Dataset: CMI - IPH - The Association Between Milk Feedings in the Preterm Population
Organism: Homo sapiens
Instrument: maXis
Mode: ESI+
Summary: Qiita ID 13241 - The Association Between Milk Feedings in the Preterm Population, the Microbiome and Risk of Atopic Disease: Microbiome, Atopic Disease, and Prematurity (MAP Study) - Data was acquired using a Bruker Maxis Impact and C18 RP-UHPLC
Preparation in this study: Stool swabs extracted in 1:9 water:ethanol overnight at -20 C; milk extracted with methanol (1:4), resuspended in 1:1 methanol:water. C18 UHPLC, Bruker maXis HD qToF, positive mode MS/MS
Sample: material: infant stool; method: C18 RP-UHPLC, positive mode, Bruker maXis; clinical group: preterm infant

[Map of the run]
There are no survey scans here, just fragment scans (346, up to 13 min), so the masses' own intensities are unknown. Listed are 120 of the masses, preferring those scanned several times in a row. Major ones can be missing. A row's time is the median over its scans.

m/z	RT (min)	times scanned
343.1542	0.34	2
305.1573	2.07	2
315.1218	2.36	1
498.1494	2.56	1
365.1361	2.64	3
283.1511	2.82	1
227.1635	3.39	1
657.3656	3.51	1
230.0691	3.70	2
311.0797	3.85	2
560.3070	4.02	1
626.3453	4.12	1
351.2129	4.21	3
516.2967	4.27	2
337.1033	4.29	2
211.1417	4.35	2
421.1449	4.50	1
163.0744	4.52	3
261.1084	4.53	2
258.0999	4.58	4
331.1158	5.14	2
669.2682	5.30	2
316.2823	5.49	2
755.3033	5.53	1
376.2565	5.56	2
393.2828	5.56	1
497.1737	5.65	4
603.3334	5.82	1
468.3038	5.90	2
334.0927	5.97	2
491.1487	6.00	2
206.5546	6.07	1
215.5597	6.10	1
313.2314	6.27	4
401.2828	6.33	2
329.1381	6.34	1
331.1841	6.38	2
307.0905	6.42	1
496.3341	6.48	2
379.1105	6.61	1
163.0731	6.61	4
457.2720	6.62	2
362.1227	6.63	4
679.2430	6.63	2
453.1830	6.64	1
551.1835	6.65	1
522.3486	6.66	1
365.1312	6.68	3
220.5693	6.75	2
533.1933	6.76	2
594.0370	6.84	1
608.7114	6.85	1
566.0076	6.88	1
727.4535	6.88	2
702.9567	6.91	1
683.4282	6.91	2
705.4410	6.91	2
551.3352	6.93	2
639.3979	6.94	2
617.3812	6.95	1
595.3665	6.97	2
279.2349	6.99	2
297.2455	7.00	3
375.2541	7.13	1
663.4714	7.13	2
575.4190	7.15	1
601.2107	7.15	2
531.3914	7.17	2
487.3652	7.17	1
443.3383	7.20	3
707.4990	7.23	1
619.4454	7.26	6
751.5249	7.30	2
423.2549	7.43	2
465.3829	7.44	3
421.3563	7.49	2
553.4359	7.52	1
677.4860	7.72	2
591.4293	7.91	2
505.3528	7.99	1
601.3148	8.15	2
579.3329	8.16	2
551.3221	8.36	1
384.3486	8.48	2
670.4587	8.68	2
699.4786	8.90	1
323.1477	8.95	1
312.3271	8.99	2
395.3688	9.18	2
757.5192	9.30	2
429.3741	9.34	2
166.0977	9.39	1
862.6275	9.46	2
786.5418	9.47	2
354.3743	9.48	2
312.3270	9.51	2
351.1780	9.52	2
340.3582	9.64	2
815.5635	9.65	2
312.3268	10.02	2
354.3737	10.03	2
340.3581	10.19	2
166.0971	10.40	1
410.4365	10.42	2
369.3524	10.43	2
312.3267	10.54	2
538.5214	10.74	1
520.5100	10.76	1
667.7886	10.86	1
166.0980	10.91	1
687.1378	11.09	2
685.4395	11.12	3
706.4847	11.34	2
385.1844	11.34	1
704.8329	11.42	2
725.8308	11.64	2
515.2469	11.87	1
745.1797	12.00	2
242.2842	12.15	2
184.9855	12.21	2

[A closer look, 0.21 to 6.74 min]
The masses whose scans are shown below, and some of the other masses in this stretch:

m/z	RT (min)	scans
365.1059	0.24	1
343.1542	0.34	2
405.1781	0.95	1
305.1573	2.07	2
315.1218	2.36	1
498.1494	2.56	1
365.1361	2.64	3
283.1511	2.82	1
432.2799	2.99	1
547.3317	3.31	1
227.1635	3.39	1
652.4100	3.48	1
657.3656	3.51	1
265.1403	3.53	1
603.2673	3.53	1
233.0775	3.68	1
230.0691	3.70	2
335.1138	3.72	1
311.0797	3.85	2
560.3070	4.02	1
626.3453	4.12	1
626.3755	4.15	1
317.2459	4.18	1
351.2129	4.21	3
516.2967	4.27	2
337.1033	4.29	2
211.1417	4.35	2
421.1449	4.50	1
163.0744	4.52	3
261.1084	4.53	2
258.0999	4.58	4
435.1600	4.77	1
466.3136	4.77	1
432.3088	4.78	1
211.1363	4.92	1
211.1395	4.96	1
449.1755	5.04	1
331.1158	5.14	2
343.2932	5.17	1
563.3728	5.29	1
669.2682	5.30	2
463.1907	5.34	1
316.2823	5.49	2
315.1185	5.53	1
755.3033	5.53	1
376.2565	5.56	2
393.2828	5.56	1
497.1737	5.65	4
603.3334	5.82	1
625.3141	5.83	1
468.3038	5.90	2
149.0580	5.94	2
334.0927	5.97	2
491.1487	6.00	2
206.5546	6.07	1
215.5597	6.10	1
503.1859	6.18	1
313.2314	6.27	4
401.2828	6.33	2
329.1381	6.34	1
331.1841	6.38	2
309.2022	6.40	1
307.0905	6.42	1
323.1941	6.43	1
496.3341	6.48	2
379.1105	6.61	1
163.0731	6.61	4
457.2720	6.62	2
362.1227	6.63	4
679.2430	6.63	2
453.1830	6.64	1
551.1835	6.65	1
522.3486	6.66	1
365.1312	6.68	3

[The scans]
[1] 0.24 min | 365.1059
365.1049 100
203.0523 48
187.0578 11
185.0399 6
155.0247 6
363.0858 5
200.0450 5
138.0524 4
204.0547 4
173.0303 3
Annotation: Ion formula C12H22NaO11+; adduct and structure open.
Peaks: 187.0578 = C6H12NaO5+ | 203.0523 = C6H12NaO6+ | 365.1049 = C12H22NaO11+ precursor

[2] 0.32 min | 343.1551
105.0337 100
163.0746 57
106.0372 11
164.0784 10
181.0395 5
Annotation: Likely Di(propylene glycol) dibenzoate, CC(COCC(C)OC(=O)c1ccccc1)OC(=O)c1ccccc1 or a close isomer (C20H22O5, [M+H]+).
Possible structures for C20H22O5 [M+H]+ (probability): Di(propylene glycol) dibenzoate, CC(COCC(C)OC(=O)c1ccccc1)OC(=O)c1ccccc1, p=34% | 2-(2-benzoyloxypropoxy)propyl benzoate, CC(COC(=O)c1ccccc1)OCC(C)OC(=O)c1ccccc1, p=11% | 3-(3-benzoyloxypropoxy)propyl benzoate, O=C(OCCCOCCCOC(=O)c1ccccc1)c1ccccc1, p=10% | 2-(1-benzoyloxypropan-2-yloxy)propyl benzoate, CC(COC(=O)c1ccccc1)OC(C)COC(=O)c1ccccc1, p=9% | none of these, p=36%
Peaks: 105.0337 = C7H5O+ | 163.0746 = C10H11O2+

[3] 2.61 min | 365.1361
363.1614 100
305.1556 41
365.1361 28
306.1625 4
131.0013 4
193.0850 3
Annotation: Ion formula C20H22NaO5+; adduct and structure open. This ion alone may not settle the call. Some main peaks are unassigned, so the spectrum may be mixed.

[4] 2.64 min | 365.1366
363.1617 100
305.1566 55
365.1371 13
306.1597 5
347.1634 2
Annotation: Ion formula C20H22NaO5+; adduct and structure open. This ion alone may not settle the call. Some main peaks are unassigned, so the spectrum may be mixed.

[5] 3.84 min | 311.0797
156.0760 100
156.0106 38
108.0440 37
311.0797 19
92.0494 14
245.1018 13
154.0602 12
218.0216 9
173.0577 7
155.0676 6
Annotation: [M+H]+ of C12H14N4O4S, probably Sulfadimethoxine, COc1cc(NS(=O)(=O)c2ccc(N)cc2)nc(OC)n1. Class: Benzene and substituted derivatives.
Possible structures for C12H14N4O4S [M+H]+ (probability): Sulfadimethoxine, COc1cc(NS(=O)(=O)c2ccc(N)cc2)nc(OC)n1, p=79% | sulphamoprine, COc1cc(OC)nc(NS(=O)(=O)c2ccc(N)cc2)n1, p=9% | Sulfadoxine, COc1ncnc(NS(=O)(=O)c2ccc(N)cc2)c1OC, p=5% | none of these, p=7%
Peaks: 92.0494 = C6H6N+ (*c1ccc(N)cc1) | 108.0440 = C6H6NO+ | 154.0602 = C6H8N3O2+ (*Nc1cc(OC)nc(OC)n1) | 156.0106 = C6H6NO2S+ (*S(=O)(=O)c1ccc(N)cc1) | 156.0760 = C6H10N3O2+ (*Nc1cc(OC)nc(OC)n1) | 218.0216 = C6H8N3O4S+ (*S(=O)(=O)Nc1cc(OC)nc(OC)n1) | 245.1018 = C12H13N4O2+ | 311.0797 = C12H15N4O4S+ precursor

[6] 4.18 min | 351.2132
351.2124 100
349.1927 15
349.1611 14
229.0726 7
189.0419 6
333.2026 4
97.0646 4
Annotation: Ion formula probably C18H32NaO5+. A better scan would help confirm this.

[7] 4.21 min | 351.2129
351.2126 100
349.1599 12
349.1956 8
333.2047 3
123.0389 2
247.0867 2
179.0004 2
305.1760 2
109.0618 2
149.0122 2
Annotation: Ion formula probably C18H32NaO5+. A better scan would help confirm this.

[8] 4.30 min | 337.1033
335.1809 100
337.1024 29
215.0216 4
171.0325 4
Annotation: Ion formula C18H18NaO5+; adduct and structure open. This ion alone may not settle the call. Some main peaks are unassigned, so the spectrum may be mixed.

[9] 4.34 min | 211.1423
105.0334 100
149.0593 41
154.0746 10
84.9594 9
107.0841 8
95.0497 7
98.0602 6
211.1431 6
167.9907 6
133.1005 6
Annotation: Low-mass fragments fit 133.1005 C10H13+.

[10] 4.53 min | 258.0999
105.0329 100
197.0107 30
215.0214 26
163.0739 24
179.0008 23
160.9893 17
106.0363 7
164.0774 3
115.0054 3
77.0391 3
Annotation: Reads as calcium adduct ion (CaC10H20NO4+).

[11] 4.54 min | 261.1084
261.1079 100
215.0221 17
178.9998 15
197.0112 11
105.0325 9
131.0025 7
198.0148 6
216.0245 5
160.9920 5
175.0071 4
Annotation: Ion formula probably C13H18NaO4+. This ion alone may not settle the call.

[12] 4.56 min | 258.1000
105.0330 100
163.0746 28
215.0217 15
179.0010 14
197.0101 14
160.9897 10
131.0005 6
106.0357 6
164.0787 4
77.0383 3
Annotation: Reads as calcium adduct ion (CaC10H20NO4+).

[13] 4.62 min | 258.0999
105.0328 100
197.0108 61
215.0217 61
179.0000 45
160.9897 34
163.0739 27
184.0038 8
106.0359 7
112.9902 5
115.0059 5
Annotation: Reads as calcium adduct ion (CaC10H20NO4+).

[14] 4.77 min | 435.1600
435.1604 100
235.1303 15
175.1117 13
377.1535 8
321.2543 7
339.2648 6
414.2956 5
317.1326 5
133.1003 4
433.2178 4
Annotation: Ion formula probably C20H28NaO9+. A better scan would help confirm this.
Peaks: 133.1003 = C10H13+ | 175.1117 = C12H15O+ | 235.1303 = C12H20NaO3+ | 435.1604 = C20H28NaO9+ precursor

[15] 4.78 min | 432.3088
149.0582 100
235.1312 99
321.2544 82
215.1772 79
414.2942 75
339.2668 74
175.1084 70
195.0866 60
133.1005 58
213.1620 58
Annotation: Low-mass fragments fit 133.1005 C10H13+.

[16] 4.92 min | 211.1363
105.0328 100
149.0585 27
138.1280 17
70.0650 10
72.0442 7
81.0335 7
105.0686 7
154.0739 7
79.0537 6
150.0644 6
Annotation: Not annotated.

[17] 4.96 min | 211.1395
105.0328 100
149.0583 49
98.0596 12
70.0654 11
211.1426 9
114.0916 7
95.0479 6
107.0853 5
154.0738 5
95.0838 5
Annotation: No confident match or formula.

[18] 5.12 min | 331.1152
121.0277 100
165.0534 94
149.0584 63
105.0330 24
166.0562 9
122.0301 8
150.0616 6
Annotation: Ion formula probably C18H19O6+. A better scan would help confirm this.

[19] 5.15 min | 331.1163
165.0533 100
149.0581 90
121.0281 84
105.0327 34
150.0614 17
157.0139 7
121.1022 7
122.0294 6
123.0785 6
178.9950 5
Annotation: Ion formula C18H19O6+; adduct and structure open. A better scan would help confirm this.

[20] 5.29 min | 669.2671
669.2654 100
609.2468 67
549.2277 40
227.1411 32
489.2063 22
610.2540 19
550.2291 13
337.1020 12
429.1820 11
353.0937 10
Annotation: Precursor loses C2H4O2 to 609.2468, C6H12O6 to 489.2063.

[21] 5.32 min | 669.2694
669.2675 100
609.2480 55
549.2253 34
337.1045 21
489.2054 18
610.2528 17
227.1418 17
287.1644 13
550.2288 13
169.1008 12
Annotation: Ion formula probably C30H46NaO15+. A better scan would help confirm this.
Peaks: 169.1008 = C13H13+ | 287.1644 = C18H23O3+ | 609.2480 = C28H42NaO13+ | 669.2675 = C30H46NaO15+ precursor

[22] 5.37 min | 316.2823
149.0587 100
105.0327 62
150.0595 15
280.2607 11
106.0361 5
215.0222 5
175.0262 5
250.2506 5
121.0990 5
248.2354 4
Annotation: Ion formula probably C18H38NO3+. A better scan would help confirm this.

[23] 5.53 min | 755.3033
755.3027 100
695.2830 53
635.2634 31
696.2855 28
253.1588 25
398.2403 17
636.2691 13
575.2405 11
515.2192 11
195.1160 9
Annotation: Precursor loses C2H4O2 to 695.2830, C6H12O6 to 575.2405.

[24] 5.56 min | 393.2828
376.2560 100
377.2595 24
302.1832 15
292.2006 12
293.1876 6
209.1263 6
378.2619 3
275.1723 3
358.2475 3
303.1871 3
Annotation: Precursor loses NH3 to 376.2560. Tentative formulas, best first: C19H38N4NaO3+, score 0.09.

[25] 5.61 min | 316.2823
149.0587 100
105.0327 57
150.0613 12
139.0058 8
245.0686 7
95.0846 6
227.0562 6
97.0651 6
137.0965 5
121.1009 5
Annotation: Ion formula probably C18H38NO3+.

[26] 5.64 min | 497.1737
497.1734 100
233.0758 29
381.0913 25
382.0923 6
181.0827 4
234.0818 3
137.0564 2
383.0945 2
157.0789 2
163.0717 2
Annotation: Tentative formulas, best first: C26H29N2O6S+, score 0.13.

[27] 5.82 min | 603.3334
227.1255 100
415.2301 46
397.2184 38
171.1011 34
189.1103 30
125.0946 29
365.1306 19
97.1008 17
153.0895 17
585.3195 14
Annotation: Ion formula probably C30H51O12+. A better scan would help confirm this.

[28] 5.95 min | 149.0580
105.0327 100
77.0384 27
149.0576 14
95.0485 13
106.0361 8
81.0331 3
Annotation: Ion formula probably C7H10NaO2+. May be an in-source fragment.

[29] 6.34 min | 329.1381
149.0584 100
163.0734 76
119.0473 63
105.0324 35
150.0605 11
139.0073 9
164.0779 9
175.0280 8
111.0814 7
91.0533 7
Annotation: Ion formula probably C19H21O5+. The call may need more than this one scan. Some main peaks are unassigned, so the spectrum may be mixed.

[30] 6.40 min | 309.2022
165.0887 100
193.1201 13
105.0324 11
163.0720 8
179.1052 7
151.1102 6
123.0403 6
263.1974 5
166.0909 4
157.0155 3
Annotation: Unassigned.

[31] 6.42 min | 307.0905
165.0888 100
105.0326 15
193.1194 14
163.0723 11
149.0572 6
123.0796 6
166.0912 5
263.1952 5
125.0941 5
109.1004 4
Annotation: Tentative formulas, best first: C12H16N2NaO6+, score 0.08.

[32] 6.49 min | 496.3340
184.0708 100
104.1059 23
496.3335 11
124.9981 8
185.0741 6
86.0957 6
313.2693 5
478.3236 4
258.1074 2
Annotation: Low-mass fragments fit 104.1059 C5H14NO+, 86.0957 C5H12N+.

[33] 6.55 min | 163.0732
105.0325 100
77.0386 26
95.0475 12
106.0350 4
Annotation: Not annotated.

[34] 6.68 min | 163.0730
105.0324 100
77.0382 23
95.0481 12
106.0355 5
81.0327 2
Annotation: Low-mass fragments fit 77.0382 C6H5+.

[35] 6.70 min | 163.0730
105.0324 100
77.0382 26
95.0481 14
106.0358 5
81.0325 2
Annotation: Low-mass fragments fit 77.0382 C6H5+.

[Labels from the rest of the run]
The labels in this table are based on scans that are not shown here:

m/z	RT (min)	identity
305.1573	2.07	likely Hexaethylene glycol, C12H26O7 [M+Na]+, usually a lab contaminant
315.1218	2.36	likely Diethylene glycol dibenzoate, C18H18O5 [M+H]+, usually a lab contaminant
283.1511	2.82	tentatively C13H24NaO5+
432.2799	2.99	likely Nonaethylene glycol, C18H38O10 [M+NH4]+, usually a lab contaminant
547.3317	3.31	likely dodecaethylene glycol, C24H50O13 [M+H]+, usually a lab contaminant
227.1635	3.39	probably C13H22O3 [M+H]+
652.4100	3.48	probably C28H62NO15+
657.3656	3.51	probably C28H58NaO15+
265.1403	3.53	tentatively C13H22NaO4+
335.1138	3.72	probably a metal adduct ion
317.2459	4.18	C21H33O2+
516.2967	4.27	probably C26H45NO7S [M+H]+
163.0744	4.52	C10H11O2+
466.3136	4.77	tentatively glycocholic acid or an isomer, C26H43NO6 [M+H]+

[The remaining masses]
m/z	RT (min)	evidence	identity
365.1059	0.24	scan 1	C12H22NaO11+
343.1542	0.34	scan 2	likely Di(propylene glycol) dibenzoate or an isomer, C20H22O5 [M+H]+, usually a lab contaminant
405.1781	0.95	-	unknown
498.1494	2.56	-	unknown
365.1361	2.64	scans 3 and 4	probably C20H22NaO5+ (the spectrum may be mixed)
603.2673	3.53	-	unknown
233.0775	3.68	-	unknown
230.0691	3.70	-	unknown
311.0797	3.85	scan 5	likely Sulfadimethoxine, C12H14N4O4S [M+H]+, often an added standard
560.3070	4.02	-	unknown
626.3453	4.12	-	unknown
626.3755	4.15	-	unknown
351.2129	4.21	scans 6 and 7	tentatively C18H32NaO5+
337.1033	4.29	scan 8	probably C18H18NaO5+ (the spectrum may be mixed)
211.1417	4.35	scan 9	unknown
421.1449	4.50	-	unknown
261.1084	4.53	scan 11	tentatively C13H18NaO4+
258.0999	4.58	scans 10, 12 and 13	probably a calcium adduct ion
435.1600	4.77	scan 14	tentatively C20H28NaO9+
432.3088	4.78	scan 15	unknown
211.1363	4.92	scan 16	unknown
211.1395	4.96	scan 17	unknown
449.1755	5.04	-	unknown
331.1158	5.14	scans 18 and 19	tentatively C18H19O6+
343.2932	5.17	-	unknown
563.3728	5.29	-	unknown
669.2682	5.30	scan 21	tentatively C30H46NaO15+
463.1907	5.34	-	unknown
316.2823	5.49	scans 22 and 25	tentatively C18H38NO3+
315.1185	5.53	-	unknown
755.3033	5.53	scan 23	unknown
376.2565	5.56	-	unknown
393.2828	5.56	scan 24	unknown
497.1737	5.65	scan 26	unknown
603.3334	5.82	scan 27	tentatively C30H51O12+
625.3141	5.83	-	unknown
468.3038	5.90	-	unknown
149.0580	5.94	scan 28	tentatively C7H10NaO2+
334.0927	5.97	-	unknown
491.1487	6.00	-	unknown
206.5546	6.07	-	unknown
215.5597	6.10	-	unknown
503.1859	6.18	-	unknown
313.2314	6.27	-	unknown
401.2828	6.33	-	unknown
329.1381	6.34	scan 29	tentatively C19H21O5+ (the spectrum may be mixed)
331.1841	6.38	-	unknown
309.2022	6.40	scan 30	unknown
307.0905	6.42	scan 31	unknown
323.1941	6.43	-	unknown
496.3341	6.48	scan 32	unknown
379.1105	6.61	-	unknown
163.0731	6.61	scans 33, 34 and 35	unknown
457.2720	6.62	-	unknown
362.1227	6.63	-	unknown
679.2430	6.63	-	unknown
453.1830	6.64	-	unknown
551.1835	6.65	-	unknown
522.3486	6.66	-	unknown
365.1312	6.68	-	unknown